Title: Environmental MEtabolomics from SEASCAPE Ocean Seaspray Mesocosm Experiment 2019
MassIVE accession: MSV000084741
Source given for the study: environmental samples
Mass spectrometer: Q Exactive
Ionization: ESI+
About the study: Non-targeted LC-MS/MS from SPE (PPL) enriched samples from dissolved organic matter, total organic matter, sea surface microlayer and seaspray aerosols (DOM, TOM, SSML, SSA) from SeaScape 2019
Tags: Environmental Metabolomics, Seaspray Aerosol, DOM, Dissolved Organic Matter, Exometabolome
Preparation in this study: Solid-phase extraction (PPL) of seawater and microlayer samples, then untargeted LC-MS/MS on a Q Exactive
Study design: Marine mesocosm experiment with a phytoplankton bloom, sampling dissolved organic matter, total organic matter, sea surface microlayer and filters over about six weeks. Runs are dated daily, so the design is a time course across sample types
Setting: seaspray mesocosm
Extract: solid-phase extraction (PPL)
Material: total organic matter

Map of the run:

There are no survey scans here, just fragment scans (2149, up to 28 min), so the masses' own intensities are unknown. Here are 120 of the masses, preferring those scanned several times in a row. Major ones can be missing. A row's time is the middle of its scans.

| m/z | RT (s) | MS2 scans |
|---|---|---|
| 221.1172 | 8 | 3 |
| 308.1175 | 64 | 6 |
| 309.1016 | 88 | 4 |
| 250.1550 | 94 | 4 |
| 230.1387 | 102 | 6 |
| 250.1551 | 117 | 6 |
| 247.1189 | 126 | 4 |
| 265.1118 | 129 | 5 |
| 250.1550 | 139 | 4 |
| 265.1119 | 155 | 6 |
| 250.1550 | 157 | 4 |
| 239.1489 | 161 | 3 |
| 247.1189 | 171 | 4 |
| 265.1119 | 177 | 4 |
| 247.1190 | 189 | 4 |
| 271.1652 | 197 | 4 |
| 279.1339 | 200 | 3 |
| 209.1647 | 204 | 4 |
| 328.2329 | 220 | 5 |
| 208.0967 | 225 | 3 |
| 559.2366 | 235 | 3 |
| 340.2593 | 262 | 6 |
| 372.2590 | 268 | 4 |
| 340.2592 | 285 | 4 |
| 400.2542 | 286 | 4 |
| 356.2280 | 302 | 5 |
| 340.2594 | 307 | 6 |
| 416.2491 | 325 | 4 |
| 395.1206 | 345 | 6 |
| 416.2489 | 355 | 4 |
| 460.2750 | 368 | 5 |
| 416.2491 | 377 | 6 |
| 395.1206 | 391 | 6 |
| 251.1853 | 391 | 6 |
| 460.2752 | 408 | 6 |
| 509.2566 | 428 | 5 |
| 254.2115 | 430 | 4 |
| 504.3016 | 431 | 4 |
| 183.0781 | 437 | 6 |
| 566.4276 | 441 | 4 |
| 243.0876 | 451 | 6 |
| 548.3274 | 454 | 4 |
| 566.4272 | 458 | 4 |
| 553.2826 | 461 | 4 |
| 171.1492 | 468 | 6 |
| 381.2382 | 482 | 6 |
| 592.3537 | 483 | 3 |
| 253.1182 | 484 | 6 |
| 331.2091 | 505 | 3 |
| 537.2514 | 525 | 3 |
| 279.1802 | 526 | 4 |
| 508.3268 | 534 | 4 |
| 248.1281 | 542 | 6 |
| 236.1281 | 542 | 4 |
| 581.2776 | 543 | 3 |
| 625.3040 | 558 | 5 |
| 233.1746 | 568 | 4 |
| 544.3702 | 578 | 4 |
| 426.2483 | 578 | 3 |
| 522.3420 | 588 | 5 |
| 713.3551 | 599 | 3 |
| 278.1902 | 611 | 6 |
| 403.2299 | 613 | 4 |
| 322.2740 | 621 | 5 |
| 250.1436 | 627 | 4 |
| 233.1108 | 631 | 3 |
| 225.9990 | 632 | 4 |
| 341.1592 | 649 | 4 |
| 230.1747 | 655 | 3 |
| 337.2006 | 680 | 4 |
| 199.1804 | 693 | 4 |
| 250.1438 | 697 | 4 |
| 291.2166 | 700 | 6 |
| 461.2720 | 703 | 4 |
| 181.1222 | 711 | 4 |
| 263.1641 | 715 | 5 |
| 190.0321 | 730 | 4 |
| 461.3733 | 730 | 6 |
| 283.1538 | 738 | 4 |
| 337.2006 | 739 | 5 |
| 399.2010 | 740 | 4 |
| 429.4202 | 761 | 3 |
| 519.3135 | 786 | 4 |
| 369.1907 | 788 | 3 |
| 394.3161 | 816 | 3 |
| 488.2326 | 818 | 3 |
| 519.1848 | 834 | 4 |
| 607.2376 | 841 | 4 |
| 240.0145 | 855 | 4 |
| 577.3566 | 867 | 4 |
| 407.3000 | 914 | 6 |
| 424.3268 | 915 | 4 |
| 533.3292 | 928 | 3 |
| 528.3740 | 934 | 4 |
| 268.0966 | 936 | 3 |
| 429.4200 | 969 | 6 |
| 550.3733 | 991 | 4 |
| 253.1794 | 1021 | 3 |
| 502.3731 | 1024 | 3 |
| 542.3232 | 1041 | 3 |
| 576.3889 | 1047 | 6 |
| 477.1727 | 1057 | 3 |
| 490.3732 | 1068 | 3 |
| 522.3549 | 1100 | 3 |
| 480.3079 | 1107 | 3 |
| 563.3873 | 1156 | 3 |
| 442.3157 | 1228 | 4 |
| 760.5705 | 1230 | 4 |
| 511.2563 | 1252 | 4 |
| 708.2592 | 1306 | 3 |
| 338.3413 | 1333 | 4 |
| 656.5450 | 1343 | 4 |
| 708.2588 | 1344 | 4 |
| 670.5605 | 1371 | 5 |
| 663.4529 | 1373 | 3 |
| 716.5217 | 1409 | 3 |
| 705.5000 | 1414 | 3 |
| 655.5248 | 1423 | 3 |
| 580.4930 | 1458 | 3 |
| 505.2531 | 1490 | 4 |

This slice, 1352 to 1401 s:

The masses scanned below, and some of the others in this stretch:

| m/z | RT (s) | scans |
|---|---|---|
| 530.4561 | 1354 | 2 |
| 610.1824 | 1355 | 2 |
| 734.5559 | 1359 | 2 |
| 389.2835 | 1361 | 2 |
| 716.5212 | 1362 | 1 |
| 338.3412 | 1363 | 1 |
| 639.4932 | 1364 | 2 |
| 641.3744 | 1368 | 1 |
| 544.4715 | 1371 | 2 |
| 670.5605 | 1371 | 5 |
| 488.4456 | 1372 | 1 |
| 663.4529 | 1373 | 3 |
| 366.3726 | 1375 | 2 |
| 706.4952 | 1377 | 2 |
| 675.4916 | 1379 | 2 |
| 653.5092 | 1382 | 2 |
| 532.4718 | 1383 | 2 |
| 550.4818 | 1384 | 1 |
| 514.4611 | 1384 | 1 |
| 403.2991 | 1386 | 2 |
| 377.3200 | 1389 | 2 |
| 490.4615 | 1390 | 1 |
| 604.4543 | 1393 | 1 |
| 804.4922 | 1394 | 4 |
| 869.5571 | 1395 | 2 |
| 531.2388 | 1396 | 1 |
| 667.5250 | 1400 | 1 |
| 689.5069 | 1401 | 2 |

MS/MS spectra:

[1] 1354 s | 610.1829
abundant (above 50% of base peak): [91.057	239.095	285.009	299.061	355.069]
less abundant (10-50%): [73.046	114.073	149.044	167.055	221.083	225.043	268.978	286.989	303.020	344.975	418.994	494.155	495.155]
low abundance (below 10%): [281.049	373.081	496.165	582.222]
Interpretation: Reads as siloxane background ion. Confidence 0.95.

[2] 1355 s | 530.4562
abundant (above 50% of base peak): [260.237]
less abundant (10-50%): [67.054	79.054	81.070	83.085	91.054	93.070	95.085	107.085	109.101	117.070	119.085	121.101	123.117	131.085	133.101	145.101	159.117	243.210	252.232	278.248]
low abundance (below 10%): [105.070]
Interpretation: Ion C34H60NO3+, likely [M+H]+ of C34H59NO3; structure open. Confidence 0.82. Likely class: Fatty Acyls.
Peaks: 67.054 C5H7+; 79.054 C6H7+; 81.070 C6H9+; 83.085 C6H11+; 91.054 C7H7+; 93.070 C7H9+; 95.085 C7H11+; 105.070 C8H9+; 107.085 C8H11+; 109.101 C8H13+; 117.070 C9H9+; 119.085 C9H11+; 121.101 C9H13+; 123.117 C9H15+; 131.085 C10H11+; 133.101 C10H13+; 145.101 C11H13+; 159.117 C12H15+; 243.210 C18H27+; 252.232 C16H30NO+; 260.237 C18H30N+; 278.248 C18H32NO+

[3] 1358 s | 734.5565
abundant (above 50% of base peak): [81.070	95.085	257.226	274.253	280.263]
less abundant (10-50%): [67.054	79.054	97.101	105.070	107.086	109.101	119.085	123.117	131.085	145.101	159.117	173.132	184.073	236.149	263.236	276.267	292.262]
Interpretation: Formula candidates: C43H76NO8+ 0.88. The first would be C43H75NO8 as [M+H]+. Under C43H76NO8+: assigned product ions: 280.263 C18H34NO+, 276.267 C19H34N+, 274.253 C19H32N+, 263.236 C18H31O+, 257.226 C19H29+, 236.149 C10H22NO5+, 173.132 C13H17+, 159.117 C12H15+, 145.101 C11H13+, 131.085 C10H11+, 123.117 C9H15+, 119.085 C9H11+, 109.101 C8H13+, 107.086 C8H11+, 105.070 C8H9+, 97.101 C7H13+, 95.085 C7H11+, 81.070 C6H9+, 79.054 C6H7+, 67.054 C5H7+.

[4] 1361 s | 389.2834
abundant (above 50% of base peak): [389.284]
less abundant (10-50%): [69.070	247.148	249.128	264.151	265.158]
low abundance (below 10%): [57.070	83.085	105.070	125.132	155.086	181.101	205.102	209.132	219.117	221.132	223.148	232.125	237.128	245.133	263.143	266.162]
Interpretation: Precursor ion composition C28H37O+; no structure assigned.
Peaks: 57.070 C4H9+; 69.070 C5H9+; 83.085 C6H11+; 105.070 C8H9+; 125.132 C9H17+; 155.086 C12H11+; 181.101 C14H13+; 205.102 C16H13+ loss of C12H24O; 209.132 C16H17+ loss of C12H20O; 219.117 C17H15+ loss of C11H22O; 221.132 C17H17+ loss of C11H20O; 223.148 C17H19+ loss of C11H18O; 237.128 C17H17O+ loss of C11H20; 245.133 C19H17+ loss of C9H20O; 247.148 C19H19+ loss of C9H18O; 249.128 C18H17O+ loss of C10H20; 263.143 C19H19O+ loss of C9H18; 264.151 C19H20O+•; 265.158 C19H21O+ loss of C9H16; 389.284 C28H37O+ precursor

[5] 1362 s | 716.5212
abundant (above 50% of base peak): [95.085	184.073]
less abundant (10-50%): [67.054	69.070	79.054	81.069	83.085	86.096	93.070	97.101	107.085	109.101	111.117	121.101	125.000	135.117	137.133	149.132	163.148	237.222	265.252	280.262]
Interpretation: Ion formula C39H75NO8P+; adduct and structure open. Confidence 1.00. Likely class: Glycerophospholipids.
Peaks: 67.054 C5H7+; 69.070 C5H9+; 79.054 C6H7+; 81.069 C6H9+; 83.085 C6H11+; 86.096 C5H12N+; 93.070 C7H9+; 95.085 C7H11+; 97.101 C7H13+; 107.085 C8H11+; 109.101 C8H13+; 111.117 C8H15+; 121.101 C9H13+; 125.000 C2H6O4P+; 135.117 C10H15+; 137.133 C10H17+; 149.132 C11H17+; 163.148 C12H19+; 184.073 C5H15NO4P+; 237.222 C16H29O+; 265.252 C18H33O+

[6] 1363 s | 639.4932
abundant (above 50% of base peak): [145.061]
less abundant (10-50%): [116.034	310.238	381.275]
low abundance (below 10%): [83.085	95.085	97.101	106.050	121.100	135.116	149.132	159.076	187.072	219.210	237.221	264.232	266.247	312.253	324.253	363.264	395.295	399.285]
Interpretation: Ion C36H67N2O7+, likely [M+H]+ of C36H66N2O7; structure open. Confidence 0.99. Likely class: Carboxylic acids and derivatives.
Candidates for C36H66N2O7 [M+H]+, with the chance of each: CC(C)CCCCCCCC=CCCC(=O)OC(CCCCCCCCCCC(C)C)CC(=O)NCC(=O)NC(CO)C(=O)O: 50%; CCCCCC=CCCCCCCCC(=O)OC(CCCCCCCC)CCCCCCC(=O)NCC(=O)NC(CO)C(=O)O: 14%; none of these: 36%
Peaks: 116.034 C4H6NO3+; 145.061 C5H9N2O3+; 159.076 C6H11N2O3+; 237.221 C16H29O+; 266.247 C17H32NO+; 310.238 C18H32NO3+; 381.275 C21H37N2O4+; 399.285 C21H39N2O5+

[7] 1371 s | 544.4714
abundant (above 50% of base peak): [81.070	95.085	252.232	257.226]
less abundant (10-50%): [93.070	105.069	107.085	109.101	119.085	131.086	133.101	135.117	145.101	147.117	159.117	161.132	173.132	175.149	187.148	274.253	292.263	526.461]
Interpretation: Ion formula C35H62NO3+; adduct and structure open. Confidence 0.97.
Peaks: 81.070 C6H9+; 93.070 C7H9+; 95.085 C7H11+; 105.069 C8H9+; 107.085 C8H11+; 109.101 C8H13+; 119.085 C9H11+; 131.086 C10H11+; 133.101 C10H13+; 135.117 C10H15+; 145.101 C11H13+; 147.117 C11H15+; 159.117 C12H15+; 161.132 C12H17+; 173.132 C13H17+; 175.149 C13H19+; 187.148 C14H19+; 252.232 C16H30NO+; 257.226 C19H29+; 274.253 C19H32N+; 292.263 C19H34NO+; 526.461 C35H60NO2+ loss of H2O

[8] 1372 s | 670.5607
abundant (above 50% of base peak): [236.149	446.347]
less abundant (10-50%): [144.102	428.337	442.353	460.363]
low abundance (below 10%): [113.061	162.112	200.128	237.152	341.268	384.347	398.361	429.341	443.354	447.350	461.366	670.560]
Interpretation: DGTS or DGTA betaine lipid; DGTS 29:0; C39H75NO7; [M+H]+. Sum composition; the individual chains are not resolved.
Peaks: 144.102 C7H14NO2+; 236.149 C10H22NO5+; 428.337 C24H46NO5+; 442.353 C25H48NO5+; 446.347 C24H48NO6+; 460.363 C25H50NO6+; 670.560 C39H76NO7+ precursor

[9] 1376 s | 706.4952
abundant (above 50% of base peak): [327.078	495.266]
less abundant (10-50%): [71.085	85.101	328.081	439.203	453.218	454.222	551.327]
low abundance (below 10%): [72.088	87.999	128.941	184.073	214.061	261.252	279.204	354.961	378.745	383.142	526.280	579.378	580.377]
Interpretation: Low-mass fragments fit 85.101 C6H13+, 71.085 C5H11+.

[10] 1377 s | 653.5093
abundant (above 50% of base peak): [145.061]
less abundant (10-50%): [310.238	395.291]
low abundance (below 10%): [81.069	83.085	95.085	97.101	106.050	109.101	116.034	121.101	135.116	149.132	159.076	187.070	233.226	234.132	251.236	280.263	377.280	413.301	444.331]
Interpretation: Ion C37H69N2O7+, likely [M+H]+ of C37H68N2O7; structure open. Confidence 1.00. Likely class: Carboxylic acids and derivatives.
Candidates for C37H68N2O7 [M+H]+, with the chance of each: CC(C)CCCCCCCC=CCCC(=O)OC(CCCCCCCCCCCC(C)C)CC(=O)NCC(=O)NC(CO)C(=O)O: 46%; CCCCCC=CCCCCCCCC(=O)OC(CCCCCCCC)CCCCCCCC(=O)NCC(=O)NC(CO)C(=O)O: 9%; none of these: 45%
Peaks: 116.034 C4H6NO3+; 145.061 C5H9N2O3+; 280.263 C18H34NO+; 310.238 C18H32NO3+; 395.291 C22H39N2O4+; 413.301 C22H41N2O5+; 444.331 C24H46NO6+

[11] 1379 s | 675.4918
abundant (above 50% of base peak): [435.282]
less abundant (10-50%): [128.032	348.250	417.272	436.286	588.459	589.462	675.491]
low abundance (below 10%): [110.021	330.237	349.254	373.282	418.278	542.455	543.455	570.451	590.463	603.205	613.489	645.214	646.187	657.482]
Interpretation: Appears at about the same time as scan 10, and together they fit one molecule, C37H68N2O7, as [M+H]+ there and [M+Na]+ here. Tentatively CC(C)CCCCCCCC=CCCC(=O)OC(CCCCCCCCCCCC(C)C)CC(=O)NCC(=O)NC(CO)C(=O)O or a related isomer (C37H68N2O7, [M+Na]+). Confidence 0.52. Likely class: Carboxylic acids and derivatives.
Candidates for C37H68N2O7 [M+Na]+, with the chance of each: CC(C)CCCCCCCC=CCCC(=O)OC(CCCCCCCCCCCC(C)C)CC(=O)NCC(=O)NC(CO)C(=O)O: 41%; CCCCCC=CCCCCCCCC(=O)OC(CCCCCCCC)CCCCCCCC(=O)NCC(=O)NC(CO)C(=O)O: 10%; CCCCCC=CCCCCCCCC(=O)OC(CCCCCCC)CCCCCCCCC(=O)NCC(=O)NC(CO)C(=O)O (in silico): 4%; none of these: 45%
Peaks: 110.021 C3H5NNaO2+; 128.032 C3H7NNaO3+; 348.250 C19H35NNaO3+; 373.282 C21H38N2NaO2+; 417.272 C22H38N2NaO4+; 435.282 C22H40N2NaO5+; 588.459 C34H63NNaO5+ loss of C3H5NO2; 657.482 C37H66N2NaO6+ loss of H2O; 675.491 C37H68N2NaO7+ precursor

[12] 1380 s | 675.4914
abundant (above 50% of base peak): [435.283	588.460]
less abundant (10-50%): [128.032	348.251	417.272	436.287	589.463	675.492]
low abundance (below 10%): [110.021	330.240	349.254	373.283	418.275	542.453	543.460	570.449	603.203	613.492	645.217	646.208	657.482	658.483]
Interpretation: Elutes with scan 10, and the two masses fit one molecule, C37H68N2O7, as [M+H]+ there and [M+Na]+ here. Tentatively CC(C)CCCCCCCC=CCCC(=O)OC(CCCCCCCCCCCC(C)C)CC(=O)NCC(=O)NC(CO)C(=O)O or a related isomer (C37H68N2O7, [M+Na]+). Confidence 0.52. Likely class: Carboxylic acids and derivatives.
Candidates for C37H68N2O7 [M+Na]+, with the chance of each: CC(C)CCCCCCCC=CCCC(=O)OC(CCCCCCCCCCCC(C)C)CC(=O)NCC(=O)NC(CO)C(=O)O: 41%; CCCCCC=CCCCCCCCC(=O)OC(CCCCCCCC)CCCCCCCC(=O)NCC(=O)NC(CO)C(=O)O: 10%; CCCCCC=CCCCCCCCC(=O)OC(CCCCCCC)CCCCCCCCC(=O)NCC(=O)NC(CO)C(=O)O (in silico): 4%; none of these: 45%
Peaks: 128.032 C3H7NNaO3+; 348.251 C19H35NNaO3+; 373.283 C21H38N2NaO2+; 417.272 C22H38N2NaO4+; 435.283 C22H40N2NaO5+; 542.453 C33H61NNaO3+ loss of C4H7NO4; 613.492 C36H66N2NaO4+ loss of CH2O3; 657.482 C37H66N2NaO6+ loss of H2O; 675.492 C37H68N2NaO7+ precursor

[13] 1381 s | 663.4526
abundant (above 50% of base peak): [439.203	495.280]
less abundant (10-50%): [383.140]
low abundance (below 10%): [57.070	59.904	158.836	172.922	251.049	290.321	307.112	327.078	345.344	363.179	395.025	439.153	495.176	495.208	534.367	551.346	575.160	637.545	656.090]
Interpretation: Ion formula C42H64O4P+; adduct and structure open. Confidence 0.98.
Candidates for C42H63O4P [M+H]+, with the chance of each: Tris(2,4-di-tert-butylphenyl)phosphate, CC(C)(C)c1ccc(OP(=O)(Oc2ccc(C(C)(C)C)cc2C(C)(C)C)Oc2ccc(C(C)(C)C)cc2C(C)(C)C)c(C(C)(C)C)c1: 16%; tris[4-(2-methylheptan-2-yl)phenyl] phosphate, CCCCCC(C)(C)c1ccc(OP(=O)(Oc2ccc(C(C)(C)CCCCC)cc2)Oc2ccc(C(C)(C)CCCCC)cc2)cc1: 7%; none of these: 77%
Peaks: 327.078 C18H16O4P+; 383.140 C22H24O4P+; 439.203 C26H32O4P+

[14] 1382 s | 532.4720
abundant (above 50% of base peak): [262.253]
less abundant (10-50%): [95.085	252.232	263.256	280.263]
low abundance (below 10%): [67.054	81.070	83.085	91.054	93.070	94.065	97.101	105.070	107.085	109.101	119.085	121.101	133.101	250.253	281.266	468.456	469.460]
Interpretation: A weak lead: Cer 34:4;O2, C34H61NO3, [M+H]+. Confidence 0.56.
Peaks: 67.054 C5H7+; 81.070 C6H9+; 83.085 C6H11+; 91.054 C7H7+; 93.070 C7H9+; 94.065 C6H8N+; 95.085 C7H11+; 97.101 C7H13+; 105.070 C8H9+; 107.085 C8H11+; 109.101 C8H13+; 119.085 C9H11+; 121.101 C9H13+; 133.101 C10H13+; 250.253 C17H32N+; 252.232 C16H30NO+; 262.253 C18H32N+; 280.263 C18H34NO+; 468.456 C33H58N+ loss of CH2O2 + H2O

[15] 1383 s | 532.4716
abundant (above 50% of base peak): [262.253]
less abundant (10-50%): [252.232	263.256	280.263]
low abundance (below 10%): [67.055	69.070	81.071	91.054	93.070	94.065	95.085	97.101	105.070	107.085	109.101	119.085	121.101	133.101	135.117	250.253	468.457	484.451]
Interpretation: A weak lead: Cer 34:4;O2, C34H61NO3, [M+H]+. Confidence 0.57.
Peaks: 81.071 C6H9+; 93.070 C7H9+; 94.065 C6H8N+; 95.085 C7H11+; 105.070 C8H9+; 107.085 C8H11+; 109.101 C8H13+; 119.085 C9H11+; 121.101 C9H13+; 133.101 C10H13+; 250.253 C17H32N+; 252.232 C16H30NO+; 262.253 C18H32N+; 280.263 C18H34NO+; 468.457 C33H58N+ loss of CH2O2 + H2O

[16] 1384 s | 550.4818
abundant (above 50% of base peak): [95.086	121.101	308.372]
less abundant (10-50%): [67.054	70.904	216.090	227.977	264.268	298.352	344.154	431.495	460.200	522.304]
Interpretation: Tentative composition C34H64NO4+. This scan alone may not settle the call.

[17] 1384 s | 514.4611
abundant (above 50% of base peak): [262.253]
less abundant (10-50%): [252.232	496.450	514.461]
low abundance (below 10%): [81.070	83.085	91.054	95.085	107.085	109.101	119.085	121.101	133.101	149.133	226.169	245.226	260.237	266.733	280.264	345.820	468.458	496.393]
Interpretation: A weak lead: Cer 34:4;O2, C34H61NO3, [M+H-H2O]+. Confidence 0.69.
Peaks: 95.085 C7H11+; 252.232 C16H30NO+; 262.253 C18H32N+; 468.458 C33H58N+ loss of CH2O2; 496.450 C34H58NO+ loss of H2O; 514.461 C34H60NO2+ precursor

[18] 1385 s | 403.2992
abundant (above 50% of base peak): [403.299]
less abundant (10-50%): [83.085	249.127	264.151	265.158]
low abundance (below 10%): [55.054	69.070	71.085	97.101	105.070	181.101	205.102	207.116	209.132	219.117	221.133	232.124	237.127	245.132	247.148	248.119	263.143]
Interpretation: Precursor ion composition C29H39O+; no structure assigned.
Peaks: 55.054 C4H7+; 69.070 C5H9+; 71.085 C5H11+; 83.085 C6H11+; 97.101 C7H13+; 105.070 C8H9+; 181.101 C14H13+; 205.102 C16H13+ loss of C13H26O; 207.116 C16H15+ loss of C13H24O; 209.132 C16H17+ loss of C13H22O; 219.117 C17H15+ loss of C12H24O; 221.133 C17H17+ loss of C12H22O; 237.127 C17H17O+ loss of C12H22; 245.132 C19H17+ loss of C10H22O; 247.148 C19H19+ loss of C10H20O; 249.127 C18H17O+ loss of C11H22; 263.143 C19H19O+ loss of C10H20; 264.151 C19H20O+•; 265.158 C19H21O+ loss of C10H18; 403.299 C29H39O+ precursor

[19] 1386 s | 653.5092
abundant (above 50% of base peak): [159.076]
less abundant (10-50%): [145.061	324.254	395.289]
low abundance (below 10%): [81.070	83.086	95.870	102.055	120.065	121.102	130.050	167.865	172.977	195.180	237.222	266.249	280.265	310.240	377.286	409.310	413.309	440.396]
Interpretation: Comes out with scan 11, and together they fit one molecule, C37H68N2O7, as [M+Na]+ there and [M+H]+ here. That would make the ion C37H69N2O7+.
Peaks: 102.055 C4H8NO2+; 120.065 C4H10NO3+; 130.050 C5H8NO3+; 145.061 C5H9N2O3+; 159.076 C6H11N2O3+; 324.254 C19H34NO3+; 395.289 C22H39N2O4+

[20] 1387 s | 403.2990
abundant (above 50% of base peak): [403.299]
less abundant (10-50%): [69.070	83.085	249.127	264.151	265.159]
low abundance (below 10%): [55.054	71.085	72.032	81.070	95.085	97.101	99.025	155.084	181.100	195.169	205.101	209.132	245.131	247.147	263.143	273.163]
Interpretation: Formula candidates: C29H39O+ 0.81; C21H43N2O3S+ 0.14. Under C29H39O+: assigned ions: 273.163 C21H21+, 265.159 C19H21O+, 263.143 C19H19O+, 249.127 C18H17O+, 247.147 C19H19+, 209.132 C16H17+, 205.101 C16H13+, 181.100 C14H13+, 97.101 C7H13+, 95.085 C7H11+, 83.085 C6H11+, 81.070 C6H9+, 71.085 C5H11+, 69.070 C5H9+, 55.054 C4H7+.

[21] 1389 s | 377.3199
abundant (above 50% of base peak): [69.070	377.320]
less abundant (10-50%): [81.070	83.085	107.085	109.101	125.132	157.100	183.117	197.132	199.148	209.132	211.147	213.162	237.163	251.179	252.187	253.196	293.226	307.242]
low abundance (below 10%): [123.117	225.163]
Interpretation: Ion C28H41+, likely [M+H-2H2O]+ of C28H44O2; structure open. Confidence 0.80. Likely class: Steroids and steroid derivatives.
Candidates for C28H44O2 [M+H-2H2O]+, with the chance of each: 5,6-Epoxyergosterol, CC(C)C(C)C=CC(C)C1CCC2C3=CC4OC45CC(O)CCC5(C)C3CCC21C: 20%; CC(C)C(C)C=CC(C)C1CCC2C3=CCC4(O)CC(O)CCC4(C)C3=CCC21C (in silico): 4%; CC(C)C(C)C=CC(C)C1CCC2C3=CC(O)C4=CC(O)CCC4(C)C3CCC21C (in silico): 4%; none of these: 72%
Peaks: 69.070 C5H9+; 81.070 C6H9+; 83.085 C6H11+; 107.085 C8H11+; 109.101 C8H13+; 123.117 C9H15+; 125.132 C9H17+; 157.100 C12H13+; 183.117 C14H15+ loss of C14H26; 197.132 C15H17+ loss of C13H24; 199.148 C15H19+ loss of C13H22; 209.132 C16H17+ loss of C12H24; 211.147 C16H19+ loss of C12H22; 237.163 C18H21+ loss of C10H20; 251.179 C19H23+ loss of C9H18; 252.187 C19H24+•; 293.226 C22H29+ loss of C6H12; 307.242 C23H31+ loss of C5H10; 377.320 C28H41+ precursor

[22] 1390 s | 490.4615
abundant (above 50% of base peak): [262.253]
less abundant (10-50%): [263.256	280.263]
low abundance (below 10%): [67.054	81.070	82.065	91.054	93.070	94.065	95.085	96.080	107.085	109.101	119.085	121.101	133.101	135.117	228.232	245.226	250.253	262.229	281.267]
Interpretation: A weak lead: Cer 32:2;O2, C32H61NO3, [M+H-H2O]+. Confidence 0.60.
Peaks: 94.065 C6H8N+; 250.253 C17H32N+; 262.253 C18H32N+; 280.263 C18H34NO+

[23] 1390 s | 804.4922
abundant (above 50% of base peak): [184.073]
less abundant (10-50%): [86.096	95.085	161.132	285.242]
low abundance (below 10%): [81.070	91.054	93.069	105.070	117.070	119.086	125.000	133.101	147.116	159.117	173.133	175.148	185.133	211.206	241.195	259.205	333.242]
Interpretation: Low-mass fragments fit 161.132 C12H17+, 159.117 C12H15+, 147.116 C11H15+, 133.101 C10H13+, 119.086 C9H11+, 117.070 C9H9+, 105.070 C8H9+, 95.085 C7H11+, 93.069 C7H9+, 91.054 C7H7+, 86.096 C5H12N+, 81.070 C6H9+.

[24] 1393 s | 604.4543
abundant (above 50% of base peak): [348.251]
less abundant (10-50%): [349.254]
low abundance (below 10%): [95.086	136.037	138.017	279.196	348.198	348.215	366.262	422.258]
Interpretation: Ion C34H63NNaO6+, likely [M+Na]+ of C34H63NO6; structure open. Confidence 0.83.
Peaks: 348.215 C18H31NNaO4+; 348.251 C19H35NNaO3+

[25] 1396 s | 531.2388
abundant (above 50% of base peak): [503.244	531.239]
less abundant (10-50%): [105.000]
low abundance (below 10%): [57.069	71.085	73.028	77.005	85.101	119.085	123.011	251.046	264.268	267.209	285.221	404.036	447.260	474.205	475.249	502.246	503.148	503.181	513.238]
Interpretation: Formula candidates: C27H40NaO7S+ 0.13. Mass differences fit CO to 503.244.

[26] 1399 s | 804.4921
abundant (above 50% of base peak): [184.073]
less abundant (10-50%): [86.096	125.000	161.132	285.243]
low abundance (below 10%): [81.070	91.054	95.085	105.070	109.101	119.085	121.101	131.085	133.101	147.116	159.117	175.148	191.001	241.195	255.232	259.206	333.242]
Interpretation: Low-mass fragments fit 161.132 C12H17+, 159.117 C12H15+, 133.101 C10H13+, 131.085 C10H11+, 119.085 C9H11+, 105.070 C8H9+, 95.085 C7H11+, 91.054 C7H7+, 86.096 C5H12N+, 81.070 C6H9+.

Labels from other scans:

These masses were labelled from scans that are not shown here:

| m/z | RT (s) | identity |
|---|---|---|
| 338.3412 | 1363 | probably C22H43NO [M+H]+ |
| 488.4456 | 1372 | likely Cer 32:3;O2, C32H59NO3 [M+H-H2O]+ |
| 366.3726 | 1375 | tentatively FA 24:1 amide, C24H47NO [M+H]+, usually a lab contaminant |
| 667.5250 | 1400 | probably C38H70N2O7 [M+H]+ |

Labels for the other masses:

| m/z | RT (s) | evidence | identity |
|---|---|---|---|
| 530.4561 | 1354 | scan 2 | probably C34H59NO3 [M+H]+ |
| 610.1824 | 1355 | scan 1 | probably a siloxane background ion |
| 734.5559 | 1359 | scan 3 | unassigned |
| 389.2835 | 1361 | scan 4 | C28H37O+ |
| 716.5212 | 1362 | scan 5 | C39H75NO8P+ |
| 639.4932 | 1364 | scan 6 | probably C36H66N2O7 [M+H]+ |
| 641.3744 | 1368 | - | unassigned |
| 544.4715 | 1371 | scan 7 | C35H62NO3+ |
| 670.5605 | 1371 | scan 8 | DGTS 29:0, C39H75NO7 [M+H]+ |
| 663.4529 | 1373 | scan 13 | C42H64O4P+ |
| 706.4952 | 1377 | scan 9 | unassigned |
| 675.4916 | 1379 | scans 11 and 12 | tentatively CC(C)CCCCCCCC=CCCC(=O)OC(CCCCCCCCCCCC(C)C)CC(=O)NCC(=O)NC(CO)C(=O)O or an isomer, C37H68N2O7 [M+Na]+ |
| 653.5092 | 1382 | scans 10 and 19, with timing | probably [M+H]+ of the molecule that gives 675.4916 (C37H68N2O7) |
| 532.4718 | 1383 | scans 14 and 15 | tentatively Cer 34:4;O2, C34H61NO3 [M+H]+ |
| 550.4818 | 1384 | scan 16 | tentatively C34H64NO4+ |
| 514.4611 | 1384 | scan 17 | tentatively Cer 34:4;O2, C34H61NO3 [M+H-H2O]+ |
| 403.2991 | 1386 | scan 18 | C29H39O+ |
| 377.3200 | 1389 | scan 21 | probably C28H44O2 [M+H-2H2O]+ |
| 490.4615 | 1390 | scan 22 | tentatively Cer 32:2;O2, C32H61NO3 [M+H-H2O]+ |
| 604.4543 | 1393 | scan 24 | probably C34H63NO6 [M+Na]+ |
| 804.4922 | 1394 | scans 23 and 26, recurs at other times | unassigned (perhaps background, or a peak's tail) |
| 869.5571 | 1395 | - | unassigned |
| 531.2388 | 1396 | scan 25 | unassigned |
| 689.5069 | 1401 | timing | probably [M+Na]+ of the molecule that gives 667.5250 (C38H70N2O7) |

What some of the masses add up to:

- At 1379 s, 2 masses probably come from one molecule, tentatively CC(C)CCCCCCCC=CCCC(=O)OC(CCCCCCCCCCCC(C)C)CC(=O)NCC(=O)NC(CO)C(=O)O or an isomer (C37H68N2O7): 675.4916 [M+Na]+ and 653.5092 [M+H]+.
- At 1400 s, 2 masses probably come from one molecule, C38H70N2O7: 667.5250 [M+H]+ and 689.5069 [M+Na]+.